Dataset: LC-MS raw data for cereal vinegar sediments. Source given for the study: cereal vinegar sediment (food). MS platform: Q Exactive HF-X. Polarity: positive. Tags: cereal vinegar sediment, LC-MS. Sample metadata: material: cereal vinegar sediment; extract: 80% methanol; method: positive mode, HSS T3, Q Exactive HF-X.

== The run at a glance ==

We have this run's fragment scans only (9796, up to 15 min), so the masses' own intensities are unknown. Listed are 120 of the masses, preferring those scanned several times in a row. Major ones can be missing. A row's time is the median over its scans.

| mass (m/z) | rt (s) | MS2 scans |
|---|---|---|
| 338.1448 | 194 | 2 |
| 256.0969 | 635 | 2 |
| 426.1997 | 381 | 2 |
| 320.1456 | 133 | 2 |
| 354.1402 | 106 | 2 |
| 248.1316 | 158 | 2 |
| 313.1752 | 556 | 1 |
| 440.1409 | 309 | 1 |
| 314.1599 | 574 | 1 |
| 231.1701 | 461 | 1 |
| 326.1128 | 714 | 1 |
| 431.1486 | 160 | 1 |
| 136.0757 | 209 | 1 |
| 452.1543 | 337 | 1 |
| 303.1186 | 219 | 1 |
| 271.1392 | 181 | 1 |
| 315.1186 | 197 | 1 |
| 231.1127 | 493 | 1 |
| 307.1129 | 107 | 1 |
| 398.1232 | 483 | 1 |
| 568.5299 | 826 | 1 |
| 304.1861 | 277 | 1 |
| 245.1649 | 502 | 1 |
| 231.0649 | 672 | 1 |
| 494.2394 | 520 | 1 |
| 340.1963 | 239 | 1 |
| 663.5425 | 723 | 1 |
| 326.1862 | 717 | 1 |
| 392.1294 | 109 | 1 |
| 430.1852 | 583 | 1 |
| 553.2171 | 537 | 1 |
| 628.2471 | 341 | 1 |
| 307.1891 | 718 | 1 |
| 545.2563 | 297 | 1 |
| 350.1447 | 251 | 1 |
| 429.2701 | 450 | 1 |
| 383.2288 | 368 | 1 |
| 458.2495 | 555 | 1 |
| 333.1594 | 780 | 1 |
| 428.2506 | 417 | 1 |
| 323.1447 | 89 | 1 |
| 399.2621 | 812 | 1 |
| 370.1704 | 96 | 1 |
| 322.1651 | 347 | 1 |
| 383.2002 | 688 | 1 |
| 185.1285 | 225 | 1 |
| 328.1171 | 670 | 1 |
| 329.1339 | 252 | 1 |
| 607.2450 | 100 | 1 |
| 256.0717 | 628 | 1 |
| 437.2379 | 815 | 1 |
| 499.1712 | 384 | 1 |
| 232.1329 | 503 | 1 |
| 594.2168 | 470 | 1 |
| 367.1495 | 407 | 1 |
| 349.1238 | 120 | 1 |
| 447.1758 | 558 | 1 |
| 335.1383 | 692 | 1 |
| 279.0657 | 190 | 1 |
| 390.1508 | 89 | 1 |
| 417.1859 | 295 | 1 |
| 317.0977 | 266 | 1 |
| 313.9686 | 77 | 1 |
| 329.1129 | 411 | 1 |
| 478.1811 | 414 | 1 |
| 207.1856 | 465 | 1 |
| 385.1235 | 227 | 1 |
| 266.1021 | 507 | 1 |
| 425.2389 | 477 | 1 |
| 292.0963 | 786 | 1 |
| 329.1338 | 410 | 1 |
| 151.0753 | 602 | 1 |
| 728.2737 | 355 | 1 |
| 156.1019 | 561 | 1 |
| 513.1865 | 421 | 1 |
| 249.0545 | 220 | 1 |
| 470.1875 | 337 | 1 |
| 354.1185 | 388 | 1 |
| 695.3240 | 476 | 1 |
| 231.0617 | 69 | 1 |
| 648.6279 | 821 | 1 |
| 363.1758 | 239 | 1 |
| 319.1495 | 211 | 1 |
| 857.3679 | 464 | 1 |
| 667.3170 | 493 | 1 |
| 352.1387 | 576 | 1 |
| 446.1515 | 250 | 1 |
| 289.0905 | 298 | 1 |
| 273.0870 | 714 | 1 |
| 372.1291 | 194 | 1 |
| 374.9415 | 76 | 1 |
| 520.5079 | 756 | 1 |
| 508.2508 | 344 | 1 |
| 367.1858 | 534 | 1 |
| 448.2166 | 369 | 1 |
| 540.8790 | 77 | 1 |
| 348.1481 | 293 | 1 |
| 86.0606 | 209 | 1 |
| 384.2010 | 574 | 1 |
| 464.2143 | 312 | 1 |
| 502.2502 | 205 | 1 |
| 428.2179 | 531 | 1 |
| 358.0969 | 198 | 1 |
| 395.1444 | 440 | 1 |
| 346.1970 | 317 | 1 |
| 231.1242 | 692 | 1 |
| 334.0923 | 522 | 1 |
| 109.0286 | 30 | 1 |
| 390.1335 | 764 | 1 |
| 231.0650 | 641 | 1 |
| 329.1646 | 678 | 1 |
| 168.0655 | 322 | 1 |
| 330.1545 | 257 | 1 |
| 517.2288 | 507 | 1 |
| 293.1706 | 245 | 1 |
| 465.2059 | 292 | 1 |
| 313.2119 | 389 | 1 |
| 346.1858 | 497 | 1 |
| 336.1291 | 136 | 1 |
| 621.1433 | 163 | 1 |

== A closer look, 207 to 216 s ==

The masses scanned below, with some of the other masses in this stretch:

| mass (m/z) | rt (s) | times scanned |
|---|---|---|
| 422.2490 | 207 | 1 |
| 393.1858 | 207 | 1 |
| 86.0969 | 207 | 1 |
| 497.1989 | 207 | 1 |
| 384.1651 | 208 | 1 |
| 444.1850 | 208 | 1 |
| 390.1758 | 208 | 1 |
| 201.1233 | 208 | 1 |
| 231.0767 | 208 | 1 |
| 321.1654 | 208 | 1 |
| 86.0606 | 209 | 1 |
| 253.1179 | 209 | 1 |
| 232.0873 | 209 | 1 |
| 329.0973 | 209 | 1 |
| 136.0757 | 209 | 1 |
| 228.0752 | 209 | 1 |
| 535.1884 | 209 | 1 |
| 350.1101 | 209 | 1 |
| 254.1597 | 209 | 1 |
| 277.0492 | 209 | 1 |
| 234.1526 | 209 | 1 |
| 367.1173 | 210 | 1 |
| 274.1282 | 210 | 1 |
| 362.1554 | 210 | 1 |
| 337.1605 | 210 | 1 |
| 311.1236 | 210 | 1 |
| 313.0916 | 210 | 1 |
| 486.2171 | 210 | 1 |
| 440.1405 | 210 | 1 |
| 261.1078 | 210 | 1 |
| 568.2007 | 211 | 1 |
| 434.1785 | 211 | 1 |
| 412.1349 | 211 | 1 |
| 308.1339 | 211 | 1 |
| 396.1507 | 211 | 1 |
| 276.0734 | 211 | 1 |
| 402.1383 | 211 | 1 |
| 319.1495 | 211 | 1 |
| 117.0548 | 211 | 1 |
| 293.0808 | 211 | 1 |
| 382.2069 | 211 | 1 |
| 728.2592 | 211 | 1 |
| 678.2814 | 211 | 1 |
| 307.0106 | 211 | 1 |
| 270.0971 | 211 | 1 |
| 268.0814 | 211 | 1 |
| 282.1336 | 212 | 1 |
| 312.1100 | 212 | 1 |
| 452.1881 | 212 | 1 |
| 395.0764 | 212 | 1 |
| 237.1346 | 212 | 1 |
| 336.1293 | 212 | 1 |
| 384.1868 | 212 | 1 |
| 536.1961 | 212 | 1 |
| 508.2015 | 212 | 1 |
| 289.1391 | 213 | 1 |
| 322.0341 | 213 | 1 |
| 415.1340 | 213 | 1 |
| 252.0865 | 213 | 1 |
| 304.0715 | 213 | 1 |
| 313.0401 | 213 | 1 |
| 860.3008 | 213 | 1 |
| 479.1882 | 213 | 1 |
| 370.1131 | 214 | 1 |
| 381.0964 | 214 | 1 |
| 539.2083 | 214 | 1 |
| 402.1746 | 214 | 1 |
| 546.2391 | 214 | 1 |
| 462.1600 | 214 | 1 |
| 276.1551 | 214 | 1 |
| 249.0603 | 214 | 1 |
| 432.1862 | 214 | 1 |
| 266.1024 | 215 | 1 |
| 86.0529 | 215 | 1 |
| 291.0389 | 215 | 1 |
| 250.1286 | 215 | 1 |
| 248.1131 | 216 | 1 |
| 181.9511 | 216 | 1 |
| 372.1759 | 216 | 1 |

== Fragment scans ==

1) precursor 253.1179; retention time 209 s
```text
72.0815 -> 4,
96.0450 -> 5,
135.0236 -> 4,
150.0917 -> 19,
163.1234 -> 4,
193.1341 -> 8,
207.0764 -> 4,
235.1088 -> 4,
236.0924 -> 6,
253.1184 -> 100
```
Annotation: Ion formula C12H17N2O4+; adduct and structure open. Estimated probability 0.99.
Peaks: 72.0815 = C4H10N+ | 96.0450 = C5H6NO+ | 150.0917 = C9H12NO+ | 163.1234 = C10H15N2+ (loss of C2H2O4) | 207.0764 = C10H11N2O3+ (loss of C2H6O) | 235.1088 = C12H15N2O3+ (loss of H2O) | 236.0924 = C12H14NO4+ (loss of NH3) | 253.1184 = precursor

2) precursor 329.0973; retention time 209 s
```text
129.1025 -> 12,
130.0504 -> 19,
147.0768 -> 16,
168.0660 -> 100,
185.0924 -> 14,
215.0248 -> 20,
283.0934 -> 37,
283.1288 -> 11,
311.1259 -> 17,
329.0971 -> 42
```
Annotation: Level 4: C13H16N2O8 | [M+H]+.
Peaks: 129.1025 = C6H13N2O+ | 130.0504 = C5H8NO3+ | 147.0768 = C5H11N2O3+ | 168.0660 = C8H10NO3+ | 185.0924 = C8H13N2O3+ | 283.0934 = C12H15N2O6+ (loss of CH2O2) | 329.0971 = precursor

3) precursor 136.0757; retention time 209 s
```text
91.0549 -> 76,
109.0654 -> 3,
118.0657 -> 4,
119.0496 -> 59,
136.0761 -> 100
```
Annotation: Ion formula C8H10NO+; adduct and structure open. May be an in-source fragment. Estimated probability 1.00.
Peaks: 91.0549 = C7H7+ (loss of CH3NO) | 118.0657 = C8H8N+ (loss of H2O) | 119.0496 = C8H7O+ (loss of NH3) | 136.0761 = precursor

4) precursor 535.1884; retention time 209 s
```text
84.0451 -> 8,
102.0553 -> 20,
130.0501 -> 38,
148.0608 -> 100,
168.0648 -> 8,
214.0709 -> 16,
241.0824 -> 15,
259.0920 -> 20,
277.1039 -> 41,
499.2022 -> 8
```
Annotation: Likely formula C20H30N4O13 ([M+H]+, ion C20H31N4O13+). Estimated probability 0.96.
Chance of each structure for C20H30N4O13 [M+H]+: NC(CCC(=O)NC(CCC(=O)NC(CCC(=O)NC(CCC(=O)O)C(=O)O)C(=O)O)C(=O)O)C(=O)O (in silico), p=0.15 | NC(CCC(=O)NC(CCC(=O)NC(CCC(=O)O)C(=O)NC(CCC(=O)O)C(=O)O)C(=O)O)C(=O)O, p=0.14 | NC(CCC(=O)NC(CCC(=O)O)C(=O)NC(CCC(=O)NC(CCC(=O)O)C(=O)O)C(=O)O)C(=O)O, p=0.10 | none of these, p=0.61
Peaks: 84.0451 = C4H6NO+ | 102.0553 = C4H8NO2+ | 130.0501 = C5H8NO3+ | 148.0608 = C5H10NO4+ | 214.0709 = C7H10N4O4+• | 241.0824 = C10H13N2O5+ | 277.1039 = C10H17N2O7+

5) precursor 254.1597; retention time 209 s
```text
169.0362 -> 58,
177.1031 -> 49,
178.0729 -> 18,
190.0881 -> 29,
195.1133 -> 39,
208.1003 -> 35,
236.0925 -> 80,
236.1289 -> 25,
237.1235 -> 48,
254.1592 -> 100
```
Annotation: Ion formula C10H24NO6+; adduct and structure open. Another ion of the same compound would help confirm this.

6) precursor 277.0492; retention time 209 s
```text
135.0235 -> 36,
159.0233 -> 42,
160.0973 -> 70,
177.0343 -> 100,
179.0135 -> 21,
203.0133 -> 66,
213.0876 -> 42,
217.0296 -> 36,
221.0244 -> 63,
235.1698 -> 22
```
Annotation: Reads as metal adduct ion. Estimated probability 0.55.

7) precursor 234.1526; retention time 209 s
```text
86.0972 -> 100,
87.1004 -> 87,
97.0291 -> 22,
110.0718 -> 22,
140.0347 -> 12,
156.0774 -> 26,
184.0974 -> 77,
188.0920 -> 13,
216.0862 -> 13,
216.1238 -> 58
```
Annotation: Ion formula probably C10H21N2O4+. What was isolated is the M+1 isotope of that ion. Estimated probability 0.63.

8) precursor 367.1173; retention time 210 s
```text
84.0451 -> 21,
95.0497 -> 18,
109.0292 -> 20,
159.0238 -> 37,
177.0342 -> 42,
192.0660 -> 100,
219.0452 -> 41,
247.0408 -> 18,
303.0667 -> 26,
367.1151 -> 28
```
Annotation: By mass alone: 109.0292 C6H5O2+, 95.0497 C6H7O+, 84.0451 C4H6NO+.

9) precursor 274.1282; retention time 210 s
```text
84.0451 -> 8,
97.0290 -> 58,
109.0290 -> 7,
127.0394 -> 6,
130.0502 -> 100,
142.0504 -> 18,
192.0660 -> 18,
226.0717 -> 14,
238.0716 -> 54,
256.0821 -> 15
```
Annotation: Ion formula probably C12H20NO6+. Estimated probability 0.90.
Peaks: 84.0451 = C4H6NO+ | 97.0290 = C5H5O2+ | 109.0290 = C6H5O2+ | 127.0394 = C6H7O3+ | 130.0502 = C5H8NO3+ | 142.0504 = C6H8NO3+ | 192.0660 = C10H10NO3+ | 226.0717 = C10H12NO5+

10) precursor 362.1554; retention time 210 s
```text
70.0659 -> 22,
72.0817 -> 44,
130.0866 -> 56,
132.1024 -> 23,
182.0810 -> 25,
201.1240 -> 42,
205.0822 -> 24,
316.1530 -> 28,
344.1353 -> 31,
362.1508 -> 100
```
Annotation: Tentative formulas, best first: C14H24N3O8+ 0.89. The first would be C14H23N3O8 as [M+H]+. Assuming C14H24N3O8+: peaks explained: 316.1530 C13H22N3O6+, 205.0822 C7H13N2O5+, 201.1240 C9H17N2O3+, 182.0810 C9H12NO3+, 132.1024 C6H14NO2+, 130.0866 C6H12NO2+, 72.0817 C4H10N+, 70.0659 C4H8N+.

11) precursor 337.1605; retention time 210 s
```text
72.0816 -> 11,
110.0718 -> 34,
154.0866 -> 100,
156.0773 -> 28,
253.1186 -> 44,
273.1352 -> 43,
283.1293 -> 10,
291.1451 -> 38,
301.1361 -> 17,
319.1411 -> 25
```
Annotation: Likely formula C13H24N2O8 ([M+H]+, ion C13H25N2O8+).

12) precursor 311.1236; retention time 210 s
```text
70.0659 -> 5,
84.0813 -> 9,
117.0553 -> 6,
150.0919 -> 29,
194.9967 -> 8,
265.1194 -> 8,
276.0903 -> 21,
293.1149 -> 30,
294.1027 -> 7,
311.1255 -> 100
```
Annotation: Likely formula C14H18N2O6 ([M+H]+, ion C14H19N2O6+). Estimated probability 0.84.
Peaks: 70.0659 = C4H8N+ | 84.0813 = C5H10N+ | 117.0553 = C5H9O3+ | 150.0919 = C9H12NO+ | 265.1194 = C13H17N2O4+ (loss of CH2O2) | 293.1149 = C14H17N2O5+ (loss of H2O) | 311.1255 = precursor

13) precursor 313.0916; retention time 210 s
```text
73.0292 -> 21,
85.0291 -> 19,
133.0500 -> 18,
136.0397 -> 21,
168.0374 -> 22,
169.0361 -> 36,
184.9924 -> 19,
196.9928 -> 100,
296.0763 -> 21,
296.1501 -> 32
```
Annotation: By mass alone: 85.0291 C4H5O2+, 73.0292 C3H5O2+.

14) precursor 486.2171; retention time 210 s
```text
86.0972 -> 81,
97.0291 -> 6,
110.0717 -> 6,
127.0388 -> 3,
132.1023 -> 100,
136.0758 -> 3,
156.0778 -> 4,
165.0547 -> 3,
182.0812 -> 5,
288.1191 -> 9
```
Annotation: By mass alone: 132.1023 C6H14NO2+, 110.0717 C5H8N3+, 97.0291 C5H5O2+, 86.0972 C5H12N+. Tentative formulas, best first: C24H32N5O4S+ 0.14.

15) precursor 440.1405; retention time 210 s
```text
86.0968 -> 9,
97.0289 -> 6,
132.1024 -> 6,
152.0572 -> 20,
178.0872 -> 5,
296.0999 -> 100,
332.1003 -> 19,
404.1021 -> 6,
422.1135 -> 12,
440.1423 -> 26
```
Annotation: By mass alone: 132.1024 C6H14NO2+, 97.0289 C5H5O2+, 86.0968 C5H12N+.

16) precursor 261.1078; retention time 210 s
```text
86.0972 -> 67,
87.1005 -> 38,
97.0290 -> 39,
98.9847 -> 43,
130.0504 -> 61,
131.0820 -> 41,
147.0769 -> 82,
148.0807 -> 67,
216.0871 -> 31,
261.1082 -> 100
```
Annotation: Likely formula C10H16N2O6 ([M+H]+, ion C10H17N2O6+). Estimated probability 0.72. Class: Carboxylic acids and derivatives.
Chance of each structure for C10H16N2O6 [M+H]+: 5-amino-2-(4-carboxybutanoylamino)-5-oxopentanoic acid, NC(=O)CCC(NC(=O)CCCC(=O)O)C(=O)O (in silico), p=0.11 | none of these, p=0.89
Peaks: 86.0972 = C5H12N+ | 97.0290 = C5H5O2+ | 130.0504 = C5H8NO3+ | 131.0820 = C5H11N2O2+ | 147.0769 = C5H11N2O3+ | 216.0871 = C9H14NO5+ (loss of CH3NO) | 261.1082 = precursor

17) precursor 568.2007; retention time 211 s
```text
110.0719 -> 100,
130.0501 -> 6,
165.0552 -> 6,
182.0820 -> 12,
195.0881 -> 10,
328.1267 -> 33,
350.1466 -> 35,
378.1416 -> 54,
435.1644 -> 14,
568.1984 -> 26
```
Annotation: By mass alone: 130.0501 C5H8NO3+, 110.0719 C5H8N3+. Tentative formulas, best first: C20H35N5O12P+ 0.08.

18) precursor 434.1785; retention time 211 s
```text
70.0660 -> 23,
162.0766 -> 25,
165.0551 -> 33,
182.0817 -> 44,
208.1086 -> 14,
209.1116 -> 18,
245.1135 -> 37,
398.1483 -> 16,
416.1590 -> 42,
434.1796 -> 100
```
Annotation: By mass alone: 70.0660 C4H8N+.

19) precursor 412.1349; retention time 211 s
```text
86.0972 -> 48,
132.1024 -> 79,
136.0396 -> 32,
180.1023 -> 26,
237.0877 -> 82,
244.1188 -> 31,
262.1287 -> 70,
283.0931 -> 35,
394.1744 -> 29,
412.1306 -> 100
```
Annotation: Neutral losses: C5H7NO3 to 283.0931. By mass alone: 132.1024 C6H14NO2+, 86.0972 C5H12N+.

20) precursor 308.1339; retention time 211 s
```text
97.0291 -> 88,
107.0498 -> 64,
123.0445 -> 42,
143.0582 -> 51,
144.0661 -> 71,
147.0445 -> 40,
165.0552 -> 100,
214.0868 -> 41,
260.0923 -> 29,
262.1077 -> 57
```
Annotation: Likely formula C12H21NO8 ([M+H]+, ion C12H22NO8+). Estimated probability 0.79.
Peaks: 97.0291 = C5H5O2+ | 107.0498 = C7H7O+ | 123.0445 = C7H7O2+ | 144.0661 = C6H10NO3+ | 147.0445 = C9H7O2+ | 165.0552 = C9H9O3+

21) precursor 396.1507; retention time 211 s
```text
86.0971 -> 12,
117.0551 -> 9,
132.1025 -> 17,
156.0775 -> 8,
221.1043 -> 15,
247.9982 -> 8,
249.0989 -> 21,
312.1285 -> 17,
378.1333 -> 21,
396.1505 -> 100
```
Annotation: By mass alone: 156.0775 C6H10N3O2+, 132.1025 C6H14NO2+, 117.0551 C5H9O3+, 86.0971 C5H12N+.

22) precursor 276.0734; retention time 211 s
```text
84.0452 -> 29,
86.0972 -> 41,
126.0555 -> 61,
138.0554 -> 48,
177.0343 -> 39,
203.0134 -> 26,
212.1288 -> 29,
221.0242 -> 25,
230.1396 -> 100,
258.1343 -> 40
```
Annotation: By mass alone: 138.0554 C7H8NO2+, 126.0555 C6H8NO2+, 86.0972 C5H12N+, 84.0452 C4H6NO+.

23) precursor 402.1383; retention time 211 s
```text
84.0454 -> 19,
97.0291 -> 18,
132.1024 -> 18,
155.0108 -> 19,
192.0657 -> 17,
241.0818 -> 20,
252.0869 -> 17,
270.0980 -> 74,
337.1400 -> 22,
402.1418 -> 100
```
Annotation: Neutral losses: C5H8O4 to 270.0980. By mass alone: 132.1024 C6H14NO2+, 97.0291 C5H5O2+.

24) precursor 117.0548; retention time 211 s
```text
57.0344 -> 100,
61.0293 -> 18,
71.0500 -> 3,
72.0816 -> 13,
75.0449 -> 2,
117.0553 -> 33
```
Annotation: Ion formula C5H9O3+; adduct and structure open. Estimated probability 1.00.
Peaks: 57.0344 = C3H5O+ (loss of C2H4O2) | 61.0293 = C2H5O2+ (loss of C3H4O) | 117.0553 = precursor

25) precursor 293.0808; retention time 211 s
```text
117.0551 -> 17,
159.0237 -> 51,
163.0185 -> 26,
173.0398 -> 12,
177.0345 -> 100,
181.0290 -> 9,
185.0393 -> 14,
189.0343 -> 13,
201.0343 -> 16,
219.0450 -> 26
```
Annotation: Ion formula probably C18H13O4+. Estimated probability 0.87.

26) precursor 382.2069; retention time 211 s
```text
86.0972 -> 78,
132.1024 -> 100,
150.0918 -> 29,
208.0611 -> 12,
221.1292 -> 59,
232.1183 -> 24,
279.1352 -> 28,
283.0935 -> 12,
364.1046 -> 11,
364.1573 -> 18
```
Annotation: By mass alone: 150.0918 C9H12NO+, 132.1024 C6H14NO2+, 86.0972 C5H12N+.

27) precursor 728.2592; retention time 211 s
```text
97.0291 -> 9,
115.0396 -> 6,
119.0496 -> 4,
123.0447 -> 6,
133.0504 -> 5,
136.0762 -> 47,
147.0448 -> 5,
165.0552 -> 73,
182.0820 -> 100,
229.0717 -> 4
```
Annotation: By mass alone: 136.0762 C8H10NO+, 123.0447 C7H7O2+, 115.0396 C5H7O3+, 97.0291 C5H5O2+.

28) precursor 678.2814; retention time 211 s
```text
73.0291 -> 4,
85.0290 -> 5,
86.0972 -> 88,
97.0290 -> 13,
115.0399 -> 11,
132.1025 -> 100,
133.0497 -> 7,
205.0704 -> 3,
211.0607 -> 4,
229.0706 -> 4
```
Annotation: By mass alone: 132.1025 C6H14NO2+, 115.0399 C5H7O3+, 97.0290 C5H5O2+, 86.0972 C5H12N+.

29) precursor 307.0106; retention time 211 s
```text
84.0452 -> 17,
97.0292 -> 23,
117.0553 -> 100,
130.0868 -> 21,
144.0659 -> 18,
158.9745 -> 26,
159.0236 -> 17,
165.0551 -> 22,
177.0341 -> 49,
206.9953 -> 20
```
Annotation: By mass alone: 117.0553 C5H9O3+, 97.0292 C5H5O2+, 84.0452 C4H6NO+.

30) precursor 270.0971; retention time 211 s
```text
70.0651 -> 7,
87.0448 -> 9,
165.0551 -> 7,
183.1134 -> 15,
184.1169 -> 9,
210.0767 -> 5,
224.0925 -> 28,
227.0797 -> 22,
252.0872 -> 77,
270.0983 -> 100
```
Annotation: Ion formula C12H16NO6+; adduct and structure open. Estimated probability 1.00.
Peaks: 70.0651 = C4H8N+ | 87.0448 = C4H7O2+ | 165.0551 = C9H9O3+ | 210.0767 = C10H12NO4+ (loss of C2H4O2) | 224.0925 = C11H14NO4+ (loss of CH2O2) | 227.0797 = C10H13NO5+• | 252.0872 = C12H14NO5+ (loss of H2O) | 270.0983 = precursor

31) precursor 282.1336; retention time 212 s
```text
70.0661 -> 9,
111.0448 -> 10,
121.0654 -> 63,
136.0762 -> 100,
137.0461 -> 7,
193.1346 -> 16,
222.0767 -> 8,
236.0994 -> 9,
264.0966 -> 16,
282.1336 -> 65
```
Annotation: Ion formula C14H20NO5+; adduct and structure open. Estimated probability 1.00.
Peaks: 70.0661 = C4H8N+ | 111.0448 = C6H7O2+ | 121.0654 = C8H9O+ | 136.0762 = C8H10NO+ | 222.0767 = C11H12NO4+ (loss of C3H8O) | 282.1336 = precursor

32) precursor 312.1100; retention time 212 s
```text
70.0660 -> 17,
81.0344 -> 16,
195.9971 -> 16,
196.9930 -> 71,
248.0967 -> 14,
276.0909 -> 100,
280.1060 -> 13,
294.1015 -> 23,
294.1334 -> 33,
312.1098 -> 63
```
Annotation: Ion formula probably C14H18NO7+.

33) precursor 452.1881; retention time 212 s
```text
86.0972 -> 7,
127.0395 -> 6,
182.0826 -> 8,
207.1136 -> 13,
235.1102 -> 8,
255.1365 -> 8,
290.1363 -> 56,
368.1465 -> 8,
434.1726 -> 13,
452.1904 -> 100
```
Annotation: Neutral losses: C6H10O5 to 290.1363. By mass alone: 127.0395 C6H7O3+, 86.0972 C5H12N+.

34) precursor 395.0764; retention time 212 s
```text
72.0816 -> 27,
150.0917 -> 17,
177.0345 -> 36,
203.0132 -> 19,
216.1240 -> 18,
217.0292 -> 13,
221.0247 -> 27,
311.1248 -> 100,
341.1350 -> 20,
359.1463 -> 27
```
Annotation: By mass alone: 150.0917 C9H12NO+, 72.0816 C4H10N+.

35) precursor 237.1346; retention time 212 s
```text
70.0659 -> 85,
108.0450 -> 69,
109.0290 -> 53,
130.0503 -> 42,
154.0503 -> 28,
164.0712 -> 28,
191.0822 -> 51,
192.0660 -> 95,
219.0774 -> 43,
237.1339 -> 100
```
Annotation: Ion formula probably C11H17N4O2+. Estimated probability 0.81.
Peaks: 70.0659 = C4H8N+ | 108.0450 = C6H6NO+ | 109.0290 = C6H5O2+ | 164.0712 = C9H10NO2+ (loss of C2H7N3) | 191.0822 = C10H11N2O2+ (loss of CH6N2) | 237.1339 = precursor

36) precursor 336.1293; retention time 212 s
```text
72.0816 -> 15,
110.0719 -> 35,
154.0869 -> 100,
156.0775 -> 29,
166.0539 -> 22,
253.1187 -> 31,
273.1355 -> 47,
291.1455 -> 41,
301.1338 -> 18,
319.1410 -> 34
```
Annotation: By mass alone: 156.0775 C6H10N3O2+, 154.0869 C8H12NO2+, 110.0719 C5H8N3+, 72.0816 C4H10N+.

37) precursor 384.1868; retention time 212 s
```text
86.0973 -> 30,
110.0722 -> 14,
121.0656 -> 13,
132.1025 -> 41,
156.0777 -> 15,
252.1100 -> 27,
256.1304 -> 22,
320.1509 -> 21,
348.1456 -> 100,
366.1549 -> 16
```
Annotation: By mass alone: 156.0777 C6H10N3O2+, 132.1025 C6H14NO2+, 121.0656 C8H9O+, 86.0973 C5H12N+. Tentative formulas, best first: C16H26N5O6+ 0.18.

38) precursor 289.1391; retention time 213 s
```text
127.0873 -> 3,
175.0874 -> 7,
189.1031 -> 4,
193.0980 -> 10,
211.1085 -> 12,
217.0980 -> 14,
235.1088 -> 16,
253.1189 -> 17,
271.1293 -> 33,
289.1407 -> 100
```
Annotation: Likely formula C12H20N2O6 ([M+H]+, ion C12H21N2O6+). Estimated probability 0.97.
Chance of each structure for C12H20N2O6 [M+H]+: 4-[6-(2,3,4-trihydroxybutyl)pyrazin-2-yl]butane-1,2,3-triol, OCC(O)C(O)Cc1cncc(CC(O)C(O)CO)n1, p=0.13 | 1-[5-(3,4-dihydroxybutyl)pyrazin-2-yl]butane-1,2,3,4-tetrol, OCC(O)CCc1cnc(C(O)C(O)C(O)CO)cn1, p=0.09 | 4-[5-(2,3,4-trihydroxybutyl)pyrazin-2-yl]butane-1,2,3-triol, OCC(O)C(O)Cc1cnc(CC(O)C(O)CO)cn1 (in silico), p=0.06 | 1-[5-(4,4-dihydroxybutyl)pyrazin-2-yl]butane-1,2,3,4-tetrol, OCC(O)C(O)C(O)c1cnc(CCCC(O)O)cn1, p=0.03 | none of these, p=0.69
Peaks: 127.0873 = C6H11N2O+ | 175.0874 = C10H11N2O+ | 189.1031 = C11H13N2O+ | 193.0980 = C10H13N2O2+ | 211.1085 = C10H15N2O3+ (loss of C2H6O3) | 217.0980 = C12H13N2O2+ | 235.1088 = C12H15N2O3+ (loss of 3 H2O) | 253.1189 = C12H17N2O4+ (loss of 2 H2O) | 271.1293 = C12H19N2O5+ (loss of H2O) | 289.1407 = precursor

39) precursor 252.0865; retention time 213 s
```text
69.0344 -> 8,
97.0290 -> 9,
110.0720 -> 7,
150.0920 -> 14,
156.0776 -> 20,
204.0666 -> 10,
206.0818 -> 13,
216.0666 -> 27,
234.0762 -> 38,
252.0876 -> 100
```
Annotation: Ion formula C12H14NO5+; adduct and structure open. Estimated probability 1.00.
Peaks: 69.0344 = C4H5O+ | 97.0290 = C5H5O2+ | 150.0920 = C9H12NO+ | 204.0666 = C11H10NO3+ (loss of CH4O2) | 206.0818 = C11H12NO3+ (loss of CH2O2) | 216.0666 = C12H10NO3+ (loss of 2 H2O) | 234.0762 = C12H12NO4+ (loss of H2O) | 252.0876 = precursor

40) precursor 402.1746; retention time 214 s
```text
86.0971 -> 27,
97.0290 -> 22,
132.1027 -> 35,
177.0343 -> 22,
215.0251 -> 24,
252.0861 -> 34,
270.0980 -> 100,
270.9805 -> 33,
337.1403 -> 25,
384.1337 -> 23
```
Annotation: By mass alone: 132.1027 C6H14NO2+, 97.0290 C5H5O2+, 86.0971 C5H12N+.

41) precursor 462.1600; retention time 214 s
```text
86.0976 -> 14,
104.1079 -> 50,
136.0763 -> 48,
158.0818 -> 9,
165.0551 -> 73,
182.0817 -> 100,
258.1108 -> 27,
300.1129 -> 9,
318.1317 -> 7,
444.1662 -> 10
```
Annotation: Ion formula C19H28NO12+; adduct and structure open. Another ion of the same compound would help confirm this. Estimated probability 0.96.
Peaks: 86.0976 = C5H12N+ | 104.1079 = C5H14NO+ | 136.0763 = C8H10NO+ | 158.0818 = C7H12NO3+ | 165.0551 = C9H9O3+ | 182.0817 = C9H12NO3+ | 258.1108 = C12H18O6+•

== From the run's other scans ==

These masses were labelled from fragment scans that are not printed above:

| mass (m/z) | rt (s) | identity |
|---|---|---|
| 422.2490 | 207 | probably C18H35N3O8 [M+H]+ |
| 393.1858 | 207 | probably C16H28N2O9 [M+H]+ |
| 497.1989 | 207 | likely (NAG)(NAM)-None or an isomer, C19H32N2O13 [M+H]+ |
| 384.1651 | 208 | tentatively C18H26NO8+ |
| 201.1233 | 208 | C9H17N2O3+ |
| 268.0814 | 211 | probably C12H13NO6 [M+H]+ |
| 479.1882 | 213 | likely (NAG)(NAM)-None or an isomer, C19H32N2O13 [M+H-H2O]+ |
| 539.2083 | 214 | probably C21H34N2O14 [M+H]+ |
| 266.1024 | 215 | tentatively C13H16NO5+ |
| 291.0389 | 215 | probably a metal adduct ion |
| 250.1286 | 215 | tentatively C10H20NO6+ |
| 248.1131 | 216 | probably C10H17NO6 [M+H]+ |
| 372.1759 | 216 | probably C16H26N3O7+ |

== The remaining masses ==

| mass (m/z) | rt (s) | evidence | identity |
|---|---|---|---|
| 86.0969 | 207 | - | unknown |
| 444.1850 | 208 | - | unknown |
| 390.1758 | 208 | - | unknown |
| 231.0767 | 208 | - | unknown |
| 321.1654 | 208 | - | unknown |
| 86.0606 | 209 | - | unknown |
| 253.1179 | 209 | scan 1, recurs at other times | C12H17N2O4+ (perhaps background, or a peak's tail) |
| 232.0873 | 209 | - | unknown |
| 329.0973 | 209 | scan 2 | probably C13H16N2O8 [M+H]+ |
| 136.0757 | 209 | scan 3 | C8H10NO+ |
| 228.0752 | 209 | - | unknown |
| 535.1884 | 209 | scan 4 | probably C20H30N4O13 [M+H]+ |
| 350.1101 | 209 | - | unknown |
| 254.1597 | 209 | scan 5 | probably C10H24NO6+ |
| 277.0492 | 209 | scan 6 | probably a metal adduct ion |
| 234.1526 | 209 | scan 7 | perhaps an isotope peak of C10H21N2O4+ |
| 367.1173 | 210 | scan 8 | unknown |
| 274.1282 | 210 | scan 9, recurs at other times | tentatively C12H20NO6+ (perhaps background, or a peak's tail) |
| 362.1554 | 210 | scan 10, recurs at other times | unknown (perhaps background, or a peak's tail) |
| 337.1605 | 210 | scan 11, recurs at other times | probably C13H24N2O8 [M+H]+ (perhaps background, or a peak's tail) |
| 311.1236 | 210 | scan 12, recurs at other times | probably C14H18N2O6 [M+H]+ (perhaps background, or a peak's tail) |
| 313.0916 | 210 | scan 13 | unknown |
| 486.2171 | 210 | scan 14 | unknown |
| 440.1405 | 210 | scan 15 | unknown |
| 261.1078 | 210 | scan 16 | probably C10H16N2O6 [M+H]+ |
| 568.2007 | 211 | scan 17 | unknown |
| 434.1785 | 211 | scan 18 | unknown |
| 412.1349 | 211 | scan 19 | unknown |
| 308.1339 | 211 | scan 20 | probably C12H21NO8 [M+H]+ |
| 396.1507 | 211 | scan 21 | unknown |
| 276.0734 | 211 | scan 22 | unknown |
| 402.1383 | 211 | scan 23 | unknown |
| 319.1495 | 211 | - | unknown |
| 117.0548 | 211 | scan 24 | C5H9O3+ |
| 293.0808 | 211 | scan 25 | tentatively C18H13O4+ |
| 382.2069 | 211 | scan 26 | unknown |
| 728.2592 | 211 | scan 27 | unknown |
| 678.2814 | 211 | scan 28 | unknown |
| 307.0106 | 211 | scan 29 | unknown |
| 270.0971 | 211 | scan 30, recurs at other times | C12H16NO6+ (perhaps background, or a peak's tail) |
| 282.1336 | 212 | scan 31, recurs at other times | C14H20NO5+ (perhaps background, or a peak's tail) |
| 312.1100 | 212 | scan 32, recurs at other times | tentatively C14H18NO7+ (perhaps background, or a peak's tail) |
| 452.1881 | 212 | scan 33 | unknown |
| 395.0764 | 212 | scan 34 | unknown |
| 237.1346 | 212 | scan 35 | tentatively C11H17N4O2+ |
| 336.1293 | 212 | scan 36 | unknown |
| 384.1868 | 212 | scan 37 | unknown |
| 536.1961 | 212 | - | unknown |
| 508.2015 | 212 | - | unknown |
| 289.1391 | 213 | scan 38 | probably C12H20N2O6 [M+H]+ |
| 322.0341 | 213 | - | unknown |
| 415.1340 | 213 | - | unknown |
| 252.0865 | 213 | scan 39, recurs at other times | C12H14NO5+ (perhaps background, or a peak's tail) |
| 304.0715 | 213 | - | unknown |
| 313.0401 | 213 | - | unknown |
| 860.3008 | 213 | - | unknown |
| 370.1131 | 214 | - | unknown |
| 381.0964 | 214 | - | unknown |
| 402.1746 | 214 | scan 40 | unknown |
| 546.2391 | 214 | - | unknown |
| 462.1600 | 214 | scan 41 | probably C19H28NO12+ |
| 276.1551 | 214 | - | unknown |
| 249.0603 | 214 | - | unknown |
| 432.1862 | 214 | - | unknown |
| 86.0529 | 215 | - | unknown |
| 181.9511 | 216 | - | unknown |